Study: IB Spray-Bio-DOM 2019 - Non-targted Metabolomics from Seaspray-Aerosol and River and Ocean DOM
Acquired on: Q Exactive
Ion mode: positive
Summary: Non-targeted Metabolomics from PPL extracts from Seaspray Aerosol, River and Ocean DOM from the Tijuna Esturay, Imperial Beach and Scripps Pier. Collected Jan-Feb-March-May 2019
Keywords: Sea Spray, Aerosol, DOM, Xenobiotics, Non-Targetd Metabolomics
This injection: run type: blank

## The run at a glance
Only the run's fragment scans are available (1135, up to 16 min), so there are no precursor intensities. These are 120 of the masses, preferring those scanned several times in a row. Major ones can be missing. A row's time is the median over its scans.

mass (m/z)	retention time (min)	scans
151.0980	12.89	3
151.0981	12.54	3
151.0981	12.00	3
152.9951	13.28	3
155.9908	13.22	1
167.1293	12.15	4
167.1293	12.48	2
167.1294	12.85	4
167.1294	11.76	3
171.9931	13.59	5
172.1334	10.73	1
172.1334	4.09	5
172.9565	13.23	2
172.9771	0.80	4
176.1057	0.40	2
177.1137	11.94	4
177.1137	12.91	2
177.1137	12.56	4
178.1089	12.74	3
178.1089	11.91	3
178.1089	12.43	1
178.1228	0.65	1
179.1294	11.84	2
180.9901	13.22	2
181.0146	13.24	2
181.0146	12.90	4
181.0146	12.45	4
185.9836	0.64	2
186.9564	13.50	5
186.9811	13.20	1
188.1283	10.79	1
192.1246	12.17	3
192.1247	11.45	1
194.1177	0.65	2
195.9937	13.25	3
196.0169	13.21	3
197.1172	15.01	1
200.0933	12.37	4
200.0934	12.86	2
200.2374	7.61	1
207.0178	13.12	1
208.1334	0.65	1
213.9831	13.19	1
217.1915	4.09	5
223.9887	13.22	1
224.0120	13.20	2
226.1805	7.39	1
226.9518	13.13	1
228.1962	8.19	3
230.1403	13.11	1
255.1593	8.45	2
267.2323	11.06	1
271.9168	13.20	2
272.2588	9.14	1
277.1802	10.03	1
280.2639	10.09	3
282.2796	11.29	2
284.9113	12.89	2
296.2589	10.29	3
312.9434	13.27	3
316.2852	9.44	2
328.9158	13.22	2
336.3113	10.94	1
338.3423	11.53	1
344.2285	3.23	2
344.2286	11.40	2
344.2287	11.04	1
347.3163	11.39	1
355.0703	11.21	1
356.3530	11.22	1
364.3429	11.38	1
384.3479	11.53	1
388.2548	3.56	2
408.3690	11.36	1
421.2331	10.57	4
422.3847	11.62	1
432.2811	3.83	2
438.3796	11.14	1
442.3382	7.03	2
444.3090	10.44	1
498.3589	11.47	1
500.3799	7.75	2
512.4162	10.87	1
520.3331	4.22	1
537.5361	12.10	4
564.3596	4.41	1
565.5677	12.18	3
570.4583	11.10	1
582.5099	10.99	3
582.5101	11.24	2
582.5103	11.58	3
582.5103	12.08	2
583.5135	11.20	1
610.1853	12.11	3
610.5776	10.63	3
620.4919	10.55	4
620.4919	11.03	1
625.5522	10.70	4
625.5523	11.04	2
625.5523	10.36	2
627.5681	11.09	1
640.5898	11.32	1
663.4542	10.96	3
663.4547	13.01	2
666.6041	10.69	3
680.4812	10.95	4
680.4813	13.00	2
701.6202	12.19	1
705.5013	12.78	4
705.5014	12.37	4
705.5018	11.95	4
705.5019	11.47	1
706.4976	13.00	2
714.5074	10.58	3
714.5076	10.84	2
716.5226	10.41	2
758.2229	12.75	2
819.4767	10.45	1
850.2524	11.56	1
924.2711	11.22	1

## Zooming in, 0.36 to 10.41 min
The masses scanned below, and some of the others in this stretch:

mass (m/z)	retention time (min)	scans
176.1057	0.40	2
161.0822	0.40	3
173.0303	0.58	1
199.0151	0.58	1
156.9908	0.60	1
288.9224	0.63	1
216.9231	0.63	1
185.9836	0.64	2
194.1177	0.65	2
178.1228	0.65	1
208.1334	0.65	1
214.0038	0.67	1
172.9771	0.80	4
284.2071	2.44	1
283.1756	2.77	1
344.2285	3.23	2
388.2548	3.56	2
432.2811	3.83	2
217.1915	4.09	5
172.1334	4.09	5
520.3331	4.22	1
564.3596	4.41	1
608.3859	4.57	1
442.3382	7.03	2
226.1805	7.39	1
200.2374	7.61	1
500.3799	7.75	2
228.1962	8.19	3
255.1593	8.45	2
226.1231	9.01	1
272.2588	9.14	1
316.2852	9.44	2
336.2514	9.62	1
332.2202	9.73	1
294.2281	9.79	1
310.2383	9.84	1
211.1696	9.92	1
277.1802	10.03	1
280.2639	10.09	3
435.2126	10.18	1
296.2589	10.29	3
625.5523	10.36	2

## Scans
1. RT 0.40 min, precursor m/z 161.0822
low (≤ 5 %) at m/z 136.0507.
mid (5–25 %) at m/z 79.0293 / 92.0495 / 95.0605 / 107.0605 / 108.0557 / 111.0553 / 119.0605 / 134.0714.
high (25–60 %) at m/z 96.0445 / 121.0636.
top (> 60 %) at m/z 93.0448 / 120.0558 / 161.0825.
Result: Ion formula C8H9N4+; adduct and structure open.
Peak assignments: 79.0293 C4H3N2+ (loss of C4H6N2) | 92.0495 C6H6N+ (loss of C2H3N3) | 93.0448 C5H5N2+ (loss of C3H4N2) | 95.0605 C5H7N2+ (loss of C3H2N2) | 107.0605 C6H7N2+ (loss of C2H2N2) | 108.0557 C5H6N3+ (loss of C3H3N) | 119.0605 C7H7N2+ (loss of CH2N2) | 120.0558 C6H6N3+ (loss of C2H3N) | 121.0636 C6H7N3+• | 134.0714 C7H8N3+ (loss of HCN) | 161.0825 C8H9N4+ precursor

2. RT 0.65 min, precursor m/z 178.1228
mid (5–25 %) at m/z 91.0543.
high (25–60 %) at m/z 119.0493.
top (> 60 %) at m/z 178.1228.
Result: Ion formula C11H16NO+; adduct and structure open.
Possible structures for C11H16NO [M]+ (probability): trimethyl(phenacyl)azanium, C[N+](C)(C)CC(=O)c1ccccc1 (18%) | (2-formylphenyl)methyl-trimethylazanium, C[N+](C)(C)Cc1ccccc1C=O (5%) | [(E)-2-(4-hydroxyphenyl)ethenyl]-trimethylazanium, C[N+](C)(C)C=Cc1ccc(O)cc1 (5%) | not listed (72%)
Peak assignments: 91.0543 C7H7+ (loss of C4H9NO) | 119.0493 C8H7O+ (loss of C3H9N) | 178.1228 C11H16NO+ precursor

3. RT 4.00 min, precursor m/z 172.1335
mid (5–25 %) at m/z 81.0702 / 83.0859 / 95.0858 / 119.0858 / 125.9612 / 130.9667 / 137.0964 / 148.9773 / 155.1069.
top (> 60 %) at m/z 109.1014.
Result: Ion formula C9H18NO2+; adduct and structure open.
Peak assignments: 81.0702 C6H9+ (loss of C3H9NO2) | 83.0859 C6H11+ (loss of C3H7NO2) | 95.0858 C7H11+ (loss of C2H7NO2) | 109.1014 C8H13+ (loss of CH5NO2) | 119.0858 C9H11+ (loss of 2 H2O + NH3) | 137.0964 C9H13O+ (loss of H2O + NH3) | 155.1069 C9H15O2+ (loss of NH3)

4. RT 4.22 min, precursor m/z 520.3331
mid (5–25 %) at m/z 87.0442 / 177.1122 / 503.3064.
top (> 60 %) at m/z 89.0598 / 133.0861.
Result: Level 2: undecaethylene glycol | C22H46O12 | [M+NH4]+ | OCCOCCOCCOCCOCCOCCOCCOCCOCCOCCOCCO. Belongs to Organic oxygen compounds / Organooxygen compounds.
Peak assignments: 87.0442 C4H7O2+ | 89.0598 C4H9O2+ | 133.0861 C6H13O3+ | 177.1122 C8H17O4+ | 503.3064 C22H47O12+ (loss of NH3)

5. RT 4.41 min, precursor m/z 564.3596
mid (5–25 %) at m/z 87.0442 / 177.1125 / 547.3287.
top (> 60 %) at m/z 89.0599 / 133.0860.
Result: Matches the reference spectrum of dodecaethylene glycol. Formula C24H50O13, ion [M+NH4]+, structure OCCOCCOCCOCCOCCOCCOCCOCCOCCOCCOCCOCCO. Isomers are not excluded. (Organic oxygen compounds / Organooxygen compounds).
Peak assignments: 87.0442 C4H7O2+ | 89.0599 C4H9O2+ | 133.0860 C6H13O3+ | 177.1125 C8H17O4+

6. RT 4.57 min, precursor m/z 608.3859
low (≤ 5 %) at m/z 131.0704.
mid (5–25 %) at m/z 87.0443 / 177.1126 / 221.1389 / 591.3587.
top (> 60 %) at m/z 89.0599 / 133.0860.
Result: [M+NH4]+ of C26H54O14. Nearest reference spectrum HO-PEG13-OH, OCCOCCOCCOCCOCCOCCOCCOCCOCCOCCOCCOCCOCCO; the fit is partial, so an isomer is as likely.
Peak assignments: 87.0443 C4H7O2+ | 89.0599 C4H9O2+ | 133.0860 C6H13O3+ | 177.1126 C8H17O4+ | 221.1389 C10H21O5+

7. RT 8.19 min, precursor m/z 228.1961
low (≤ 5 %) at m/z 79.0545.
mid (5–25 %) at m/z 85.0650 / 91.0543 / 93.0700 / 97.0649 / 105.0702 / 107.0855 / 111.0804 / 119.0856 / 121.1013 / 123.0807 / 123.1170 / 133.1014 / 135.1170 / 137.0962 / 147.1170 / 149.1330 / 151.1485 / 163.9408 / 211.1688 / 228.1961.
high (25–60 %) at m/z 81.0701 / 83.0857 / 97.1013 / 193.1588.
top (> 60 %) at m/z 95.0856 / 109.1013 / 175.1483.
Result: Ion formula C13H26NO2+; adduct and structure open. Likely class: Fatty Acyls.
Peak assignments: 79.0545 C6H7+ | 81.0701 C6H9+ | 83.0857 C6H11+ | 85.0650 C5H9O+ | 91.0543 C7H7+ | 93.0700 C7H9+ | 95.0856 C7H11+ | 97.0649 C6H9O+ | 97.1013 C7H13+ | 105.0702 C8H9+ | 107.0855 C8H11+ | 109.1013 C8H13+ | 111.0804 C7H11O+ | 119.0856 C9H11+ | 121.1013 C9H13+ | 123.0807 C8H11O+ | 123.1170 C9H15+ | 133.1014 C10H13+ | 135.1170 C10H15+ | 147.1170 C11H15+ | 149.1330 C11H17+ | 151.1485 C11H19+ (loss of C2H7NO2) | 175.1483 C13H19+ (loss of 2 H2O + NH3) | 193.1588 C13H21O+ (loss of H2O + NH3) | 211.1688 C13H23O2+ (loss of NH3) | 228.1961 C13H26NO2+ precursor

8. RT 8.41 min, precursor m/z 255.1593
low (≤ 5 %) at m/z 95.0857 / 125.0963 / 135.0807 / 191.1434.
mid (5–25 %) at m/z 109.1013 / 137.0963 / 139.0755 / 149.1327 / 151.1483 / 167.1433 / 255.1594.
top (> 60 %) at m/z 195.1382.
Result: Ion formula C14H23O4+; adduct and structure open.
Peak assignments: 95.0857 C7H11+ | 109.1013 C8H13+ | 125.0963 C8H13O+ | 135.0807 C9H11O+ | 137.0963 C9H13O+ | 139.0755 C8H11O2+ | 149.1327 C11H17+ | 151.1483 C11H19+ | 167.1433 C11H19O+ (loss of C3H4O3) | 191.1434 C13H19O+ (loss of CH2O2 + H2O) | 195.1382 C12H19O2+ (loss of C2H4O2) | 255.1594 C14H23O4+ precursor

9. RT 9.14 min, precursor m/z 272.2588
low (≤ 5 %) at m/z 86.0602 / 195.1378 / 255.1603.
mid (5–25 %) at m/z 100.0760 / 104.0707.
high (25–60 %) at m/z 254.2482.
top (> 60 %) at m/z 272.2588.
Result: Ion C16H34NO2+, likely [M+H]+ of C16H33NO2; structure open.
Possible structures for C16H33NO2 [M+H]+ (probability): CCCCCCCCCCCCN1CCOC(O)C1 (in silico) (11%) | not listed (89%)
Peak assignments: 86.0602 C4H8NO+ | 100.0760 C5H10NO+ | 104.0707 C4H10NO2+ | 254.2482 C16H32NO+ (loss of H2O) | 272.2588 C16H34NO2+ precursor

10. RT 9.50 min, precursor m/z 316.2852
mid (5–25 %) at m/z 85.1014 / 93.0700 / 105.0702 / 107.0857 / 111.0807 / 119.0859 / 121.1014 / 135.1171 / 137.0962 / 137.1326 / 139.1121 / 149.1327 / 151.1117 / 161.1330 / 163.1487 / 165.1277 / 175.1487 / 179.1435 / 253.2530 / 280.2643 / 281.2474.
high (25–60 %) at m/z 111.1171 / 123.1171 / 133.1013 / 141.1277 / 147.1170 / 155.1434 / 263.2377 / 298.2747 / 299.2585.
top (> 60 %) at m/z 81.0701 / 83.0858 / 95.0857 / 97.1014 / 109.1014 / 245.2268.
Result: Ion formula C18H38NO3+; adduct and structure open.
Peak assignments: 81.0701 C6H9+ | 83.0858 C6H11+ | 85.1014 C6H13+ | 93.0700 C7H9+ | 95.0857 C7H11+ | 97.1014 C7H13+ | 105.0702 C8H9+ | 107.0857 C8H11+ | 109.1014 C8H13+ | 111.0807 C7H11O+ | 111.1171 C8H15+ | 119.0859 C9H11+ | 121.1014 C9H13+ | 123.1171 C9H15+ | 133.1013 C10H13+ | 135.1171 C10H15+ | 137.0962 C9H13O+ | 137.1326 C10H17+ | 139.1121 C9H15O+ | 141.1277 C9H17O+ | 147.1170 C11H15+ | 149.1327 C11H17+ | 151.1117 C10H15O+ | 155.1434 C10H19O+ | 161.1330 C12H17+ | 163.1487 C12H19+ | 165.1277 C11H17O+ | 245.2268 C18H29+ | 253.2530 C17H33O+ (loss of CH5NO2) | 263.2377 C18H31O+ (loss of 2 H2O + NH3) | 280.2643 C18H34NO+ (loss of 2 H2O) | 281.2474 C18H33O2+ (loss of H2O + NH3) | 298.2747 C18H36NO2+ (loss of H2O) | 299.2585 C18H35O3+ (loss of NH3)

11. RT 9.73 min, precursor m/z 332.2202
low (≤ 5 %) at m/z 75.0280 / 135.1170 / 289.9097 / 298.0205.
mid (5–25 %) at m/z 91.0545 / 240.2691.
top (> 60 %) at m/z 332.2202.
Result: Ion formula C18H31NNaO3+; adduct and structure open. Another ion of the same compound would help confirm this.
Peak assignments: 91.0545 C7H7+ | 135.1170 C10H15+ | 332.2202 C18H31NNaO3+ precursor

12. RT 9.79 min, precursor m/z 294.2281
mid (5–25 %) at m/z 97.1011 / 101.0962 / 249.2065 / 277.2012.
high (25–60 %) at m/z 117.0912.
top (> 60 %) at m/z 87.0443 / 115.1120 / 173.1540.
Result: Ion C14H32NO5+, likely [M+NH4]+ of C14H28O5; structure open.
Possible structures for C14H28O5 [M+NH4]+ (probability): 2-[2-(2-butoxypropoxy)propoxy]propyl formate, CCCCOC(C)COC(C)COC(C)COC=O (9%) | CCCCOCC(C)OCC(C)OCC(C)OC=O (in silico) (7%) | CCCCOCCCOCCCOCCCOC=O (in silico) (3%) | 2-[2-(2-butan-2-yloxypropoxy)propoxy]propyl formate, CCC(C)OC(C)COC(C)COC(C)COC=O (3%) | not listed (78%)
Peak assignments: 87.0443 C4H7O2+ | 97.1011 C7H13+ | 101.0962 C6H13O+ | 115.1120 C7H15O+ | 117.0912 C6H13O2+ | 173.1540 C10H21O2+ | 249.2065 C13H29O4+ (loss of CH3NO) | 277.2012 C14H29O5+ (loss of NH3)

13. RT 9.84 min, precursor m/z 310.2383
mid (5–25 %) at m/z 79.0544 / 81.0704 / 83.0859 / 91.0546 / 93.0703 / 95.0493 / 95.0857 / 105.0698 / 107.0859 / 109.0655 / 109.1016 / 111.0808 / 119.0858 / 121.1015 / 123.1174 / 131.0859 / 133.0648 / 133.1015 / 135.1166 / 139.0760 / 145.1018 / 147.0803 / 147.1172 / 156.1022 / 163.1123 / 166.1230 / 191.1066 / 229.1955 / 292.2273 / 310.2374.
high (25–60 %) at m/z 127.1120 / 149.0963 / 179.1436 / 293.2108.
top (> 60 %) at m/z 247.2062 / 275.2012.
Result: Ion formula C18H32NO3+; adduct and structure open.
Peak assignments: 79.0544 C6H7+ | 81.0704 C6H9+ | 83.0859 C6H11+ | 91.0546 C7H7+ | 93.0703 C7H9+ | 95.0493 C6H7O+ | 95.0857 C7H11+ | 105.0698 C8H9+ | 107.0859 C8H11+ | 109.0655 C7H9O+ | 109.1016 C8H13+ | 111.0808 C7H11O+ | 119.0858 C9H11+ | 121.1015 C9H13+ | 123.1174 C9H15+ | 127.1120 C8H15O+ | 131.0859 C10H11+ | 133.0648 C9H9O+ | 133.1015 C10H13+ | 135.1166 C10H15+ | 139.0760 C8H11O2+ | 145.1018 C11H13+ | 147.0803 C10H11O+ | 147.1172 C11H15+ | 149.0963 C10H13O+ | 156.1022 C8H14NO2+ | 163.1123 C11H15O+ | 166.1230 C10H16NO+ | 179.1436 C12H19O+ | 229.1955 C17H25+ | 247.2062 C17H27O+ (loss of CH5NO2) | 275.2012 C18H27O2+ (loss of H2O + NH3) | 292.2273 C18H30NO2+ (loss of H2O) | 293.2108 C18H29O3+ (loss of NH3) | 310.2374 C18H32NO3+ precursor

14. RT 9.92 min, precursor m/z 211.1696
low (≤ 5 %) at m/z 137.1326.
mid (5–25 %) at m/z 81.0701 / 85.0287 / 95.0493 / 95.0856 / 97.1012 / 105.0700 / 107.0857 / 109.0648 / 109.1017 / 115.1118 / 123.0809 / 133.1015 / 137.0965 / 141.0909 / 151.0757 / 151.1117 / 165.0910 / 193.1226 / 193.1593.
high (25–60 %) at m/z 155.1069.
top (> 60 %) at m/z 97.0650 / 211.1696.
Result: Ion formula C13H23O2+; adduct and structure open.
Peak assignments: 81.0701 C6H9+ | 85.0287 C4H5O2+ | 95.0493 C6H7O+ | 95.0856 C7H11+ | 97.0650 C6H9O+ | 97.1012 C7H13+ | 105.0700 C8H9+ | 107.0857 C8H11+ | 109.0648 C7H9O+ | 109.1017 C8H13+ | 115.1118 C7H15O+ (loss of C6H8O) | 123.0809 C8H11O+ (loss of C5H12O) | 133.1015 C10H13+ | 137.0965 C9H13O+ (loss of C4H10O) | 137.1326 C10H17+ (loss of C3H6O2) | 141.0909 C8H13O2+ (loss of C5H10) | 151.1117 C10H15O+ (loss of C3H8O) | 155.1069 C9H15O2+ (loss of C4H8) | 193.1593 C13H21O+ (loss of H2O) | 211.1696 C13H23O2+ precursor

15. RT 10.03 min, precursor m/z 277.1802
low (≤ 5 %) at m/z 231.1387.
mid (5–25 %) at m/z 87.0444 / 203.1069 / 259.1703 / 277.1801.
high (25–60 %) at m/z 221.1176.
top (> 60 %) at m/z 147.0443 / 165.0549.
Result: Ion formula C17H25O3+; adduct and structure open.
Peak assignments: 87.0444 C4H7O2+ | 147.0443 C9H7O2+ | 165.0549 C9H9O3+ | 203.1069 C13H15O2+ (loss of C4H10O) | 221.1176 C13H17O3+ (loss of C4H8) | 231.1387 C15H19O2+ (loss of C2H6O) | 259.1703 C17H23O2+ (loss of H2O) | 277.1801 C17H25O3+ precursor

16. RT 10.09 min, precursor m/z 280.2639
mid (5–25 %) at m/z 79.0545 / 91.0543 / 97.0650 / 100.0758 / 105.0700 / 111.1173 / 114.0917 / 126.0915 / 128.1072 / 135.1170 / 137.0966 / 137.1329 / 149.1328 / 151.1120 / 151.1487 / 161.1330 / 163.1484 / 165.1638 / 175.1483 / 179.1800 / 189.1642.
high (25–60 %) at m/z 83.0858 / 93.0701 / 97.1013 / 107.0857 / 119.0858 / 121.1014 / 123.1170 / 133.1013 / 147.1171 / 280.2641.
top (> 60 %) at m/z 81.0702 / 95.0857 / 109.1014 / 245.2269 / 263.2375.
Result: Ion formula C18H34NO+; adduct and structure open. Likely class: Fatty Acyls.
Peak assignments: 79.0545 C6H7+ | 81.0702 C6H9+ | 83.0858 C6H11+ | 91.0543 C7H7+ | 93.0701 C7H9+ | 95.0857 C7H11+ | 97.0650 C6H9O+ | 97.1013 C7H13+ | 100.0758 C5H10NO+ | 105.0700 C8H9+ | 107.0857 C8H11+ | 109.1014 C8H13+ | 111.1173 C8H15+ | 114.0917 C6H12NO+ | 119.0858 C9H11+ | 121.1014 C9H13+ | 123.1170 C9H15+ | 126.0915 C7H12NO+ | 128.1072 C7H14NO+ | 133.1013 C10H13+ | 135.1170 C10H15+ | 137.0966 C9H13O+ | 137.1329 C10H17+ | 147.1171 C11H15+ | 149.1328 C11H17+ | 151.1120 C10H15O+ | 151.1487 C11H19+ | 163.1484 C12H19+ | 165.1638 C12H21+ | 179.1800 C13H23+ | 245.2269 C18H29+ (loss of H2O + NH3) | 263.2375 C18H31O+ (loss of NH3) | 280.2641 C18H34NO+ precursor

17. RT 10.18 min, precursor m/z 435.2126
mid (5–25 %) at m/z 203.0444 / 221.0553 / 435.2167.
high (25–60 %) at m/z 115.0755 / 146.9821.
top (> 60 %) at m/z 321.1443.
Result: Ion C18H37NaO8P+, likely [M+Na]+ of C18H37O8P; structure open. Likely class: Organic phosphoric acids and derivatives.
Possible structures for C18H37O8P [M+Na]+ (probability): bis(2-butoxyethyl) 2-(4-oxobutoxy)ethyl phosphate, CCCCOCCOP(=O)(OCCOCCCC)OCCOCCCC=O (11%) | CCCCOCCOP(=O)(OCCOCCCC)OCCOC(=O)CCC (in silico) (8%) | CCCCOCCOP(=O)(OCCOCCCC)OCCOC(=O)C(C)C (in silico) (3%) | not listed (78%)
Peak assignments: 115.0755 C6H11O2+ | 146.9821 C2H5NaO4P+ | 203.0444 C6H13NaO4P+ | 221.0553 C6H15NaO5P+ | 321.1443 C12H27NaO6P+ | 435.2167 C18H37NaO8P+ precursor

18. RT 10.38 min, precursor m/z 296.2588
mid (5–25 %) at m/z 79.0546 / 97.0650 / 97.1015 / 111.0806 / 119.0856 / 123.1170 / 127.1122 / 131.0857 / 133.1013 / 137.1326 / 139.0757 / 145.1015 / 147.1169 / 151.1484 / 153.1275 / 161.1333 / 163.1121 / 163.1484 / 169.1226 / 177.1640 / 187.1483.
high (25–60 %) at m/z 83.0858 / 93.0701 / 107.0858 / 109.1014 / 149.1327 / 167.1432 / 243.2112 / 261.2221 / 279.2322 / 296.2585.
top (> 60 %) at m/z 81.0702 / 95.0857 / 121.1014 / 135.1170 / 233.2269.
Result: Ion formula C18H34NO2+; adduct and structure open.
Peak assignments: 79.0546 C6H7+ | 81.0702 C6H9+ | 83.0858 C6H11+ | 93.0701 C7H9+ | 95.0857 C7H11+ | 97.0650 C6H9O+ | 97.1015 C7H13+ | 107.0858 C8H11+ | 109.1014 C8H13+ | 111.0806 C7H11O+ | 119.0856 C9H11+ | 121.1014 C9H13+ | 123.1170 C9H15+ | 127.1122 C8H15O+ | 131.0857 C10H11+ | 133.1013 C10H13+ | 135.1170 C10H15+ | 137.1326 C10H17+ | 139.0757 C8H11O2+ | 145.1015 C11H13+ | 147.1169 C11H15+ | 149.1327 C11H17+ | 151.1484 C11H19+ | 153.1275 C10H17O+ | 161.1333 C12H17+ | 163.1484 C12H19+ | 167.1432 C11H19O+ | 169.1226 C10H17O2+ | 177.1640 C13H21+ | 233.2269 C17H29+ (loss of CH5NO2) | 243.2112 C18H27+ (loss of 2 H2O + NH3) | 261.2221 C18H29O+ (loss of H2O + NH3) | 279.2322 C18H31O2+ (loss of NH3) | 296.2585 C18H34NO2+ precursor

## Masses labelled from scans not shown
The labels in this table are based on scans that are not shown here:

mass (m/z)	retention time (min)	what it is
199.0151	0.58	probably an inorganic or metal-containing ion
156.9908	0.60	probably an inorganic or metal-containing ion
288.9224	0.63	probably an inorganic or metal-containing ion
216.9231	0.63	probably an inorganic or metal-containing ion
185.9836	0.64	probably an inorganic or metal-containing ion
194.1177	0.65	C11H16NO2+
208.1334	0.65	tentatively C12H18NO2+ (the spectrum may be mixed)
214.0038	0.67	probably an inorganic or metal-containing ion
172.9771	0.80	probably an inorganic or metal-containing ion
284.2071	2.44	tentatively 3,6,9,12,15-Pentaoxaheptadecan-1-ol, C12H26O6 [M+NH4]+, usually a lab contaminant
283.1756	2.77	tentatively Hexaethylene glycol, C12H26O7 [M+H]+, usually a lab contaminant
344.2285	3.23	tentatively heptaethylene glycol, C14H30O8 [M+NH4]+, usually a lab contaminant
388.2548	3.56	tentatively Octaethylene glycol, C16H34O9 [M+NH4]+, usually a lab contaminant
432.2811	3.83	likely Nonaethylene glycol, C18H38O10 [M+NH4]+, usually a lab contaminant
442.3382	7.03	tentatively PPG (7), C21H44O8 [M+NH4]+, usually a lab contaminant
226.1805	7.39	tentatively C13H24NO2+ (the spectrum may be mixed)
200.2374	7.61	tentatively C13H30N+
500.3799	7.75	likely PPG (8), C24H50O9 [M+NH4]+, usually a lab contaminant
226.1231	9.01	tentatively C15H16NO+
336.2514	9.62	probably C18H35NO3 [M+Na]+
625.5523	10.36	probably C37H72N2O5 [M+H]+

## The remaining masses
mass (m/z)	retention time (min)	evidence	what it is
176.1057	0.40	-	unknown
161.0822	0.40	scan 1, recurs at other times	C8H9N4+ (perhaps background, or a peak's tail)
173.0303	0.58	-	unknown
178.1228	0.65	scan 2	C11H16NO+
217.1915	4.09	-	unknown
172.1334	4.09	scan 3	C9H18NO2+
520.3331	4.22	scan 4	putatively undecaethylene glycol, C22H46O12 [M+NH4]+, usually a lab contaminant
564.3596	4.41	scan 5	putatively dodecaethylene glycol, C24H50O13 [M+NH4]+, usually a lab contaminant
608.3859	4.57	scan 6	tentatively HO-PEG13-OH or an isomer, C26H54O14 [M+NH4]+, usually a lab contaminant
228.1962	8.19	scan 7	C13H26NO2+
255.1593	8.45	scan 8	C14H23O4+
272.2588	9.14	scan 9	probably C16H33NO2 [M+H]+
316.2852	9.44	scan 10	C18H38NO3+
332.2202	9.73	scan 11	probably C18H31NNaO3+
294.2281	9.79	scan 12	probably C14H28O5 [M+NH4]+
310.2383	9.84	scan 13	C18H32NO3+
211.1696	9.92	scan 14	C13H23O2+
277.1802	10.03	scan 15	C17H25O3+
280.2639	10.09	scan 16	C18H34NO+
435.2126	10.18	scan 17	probably C18H37O8P [M+Na]+
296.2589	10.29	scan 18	C18H34NO2+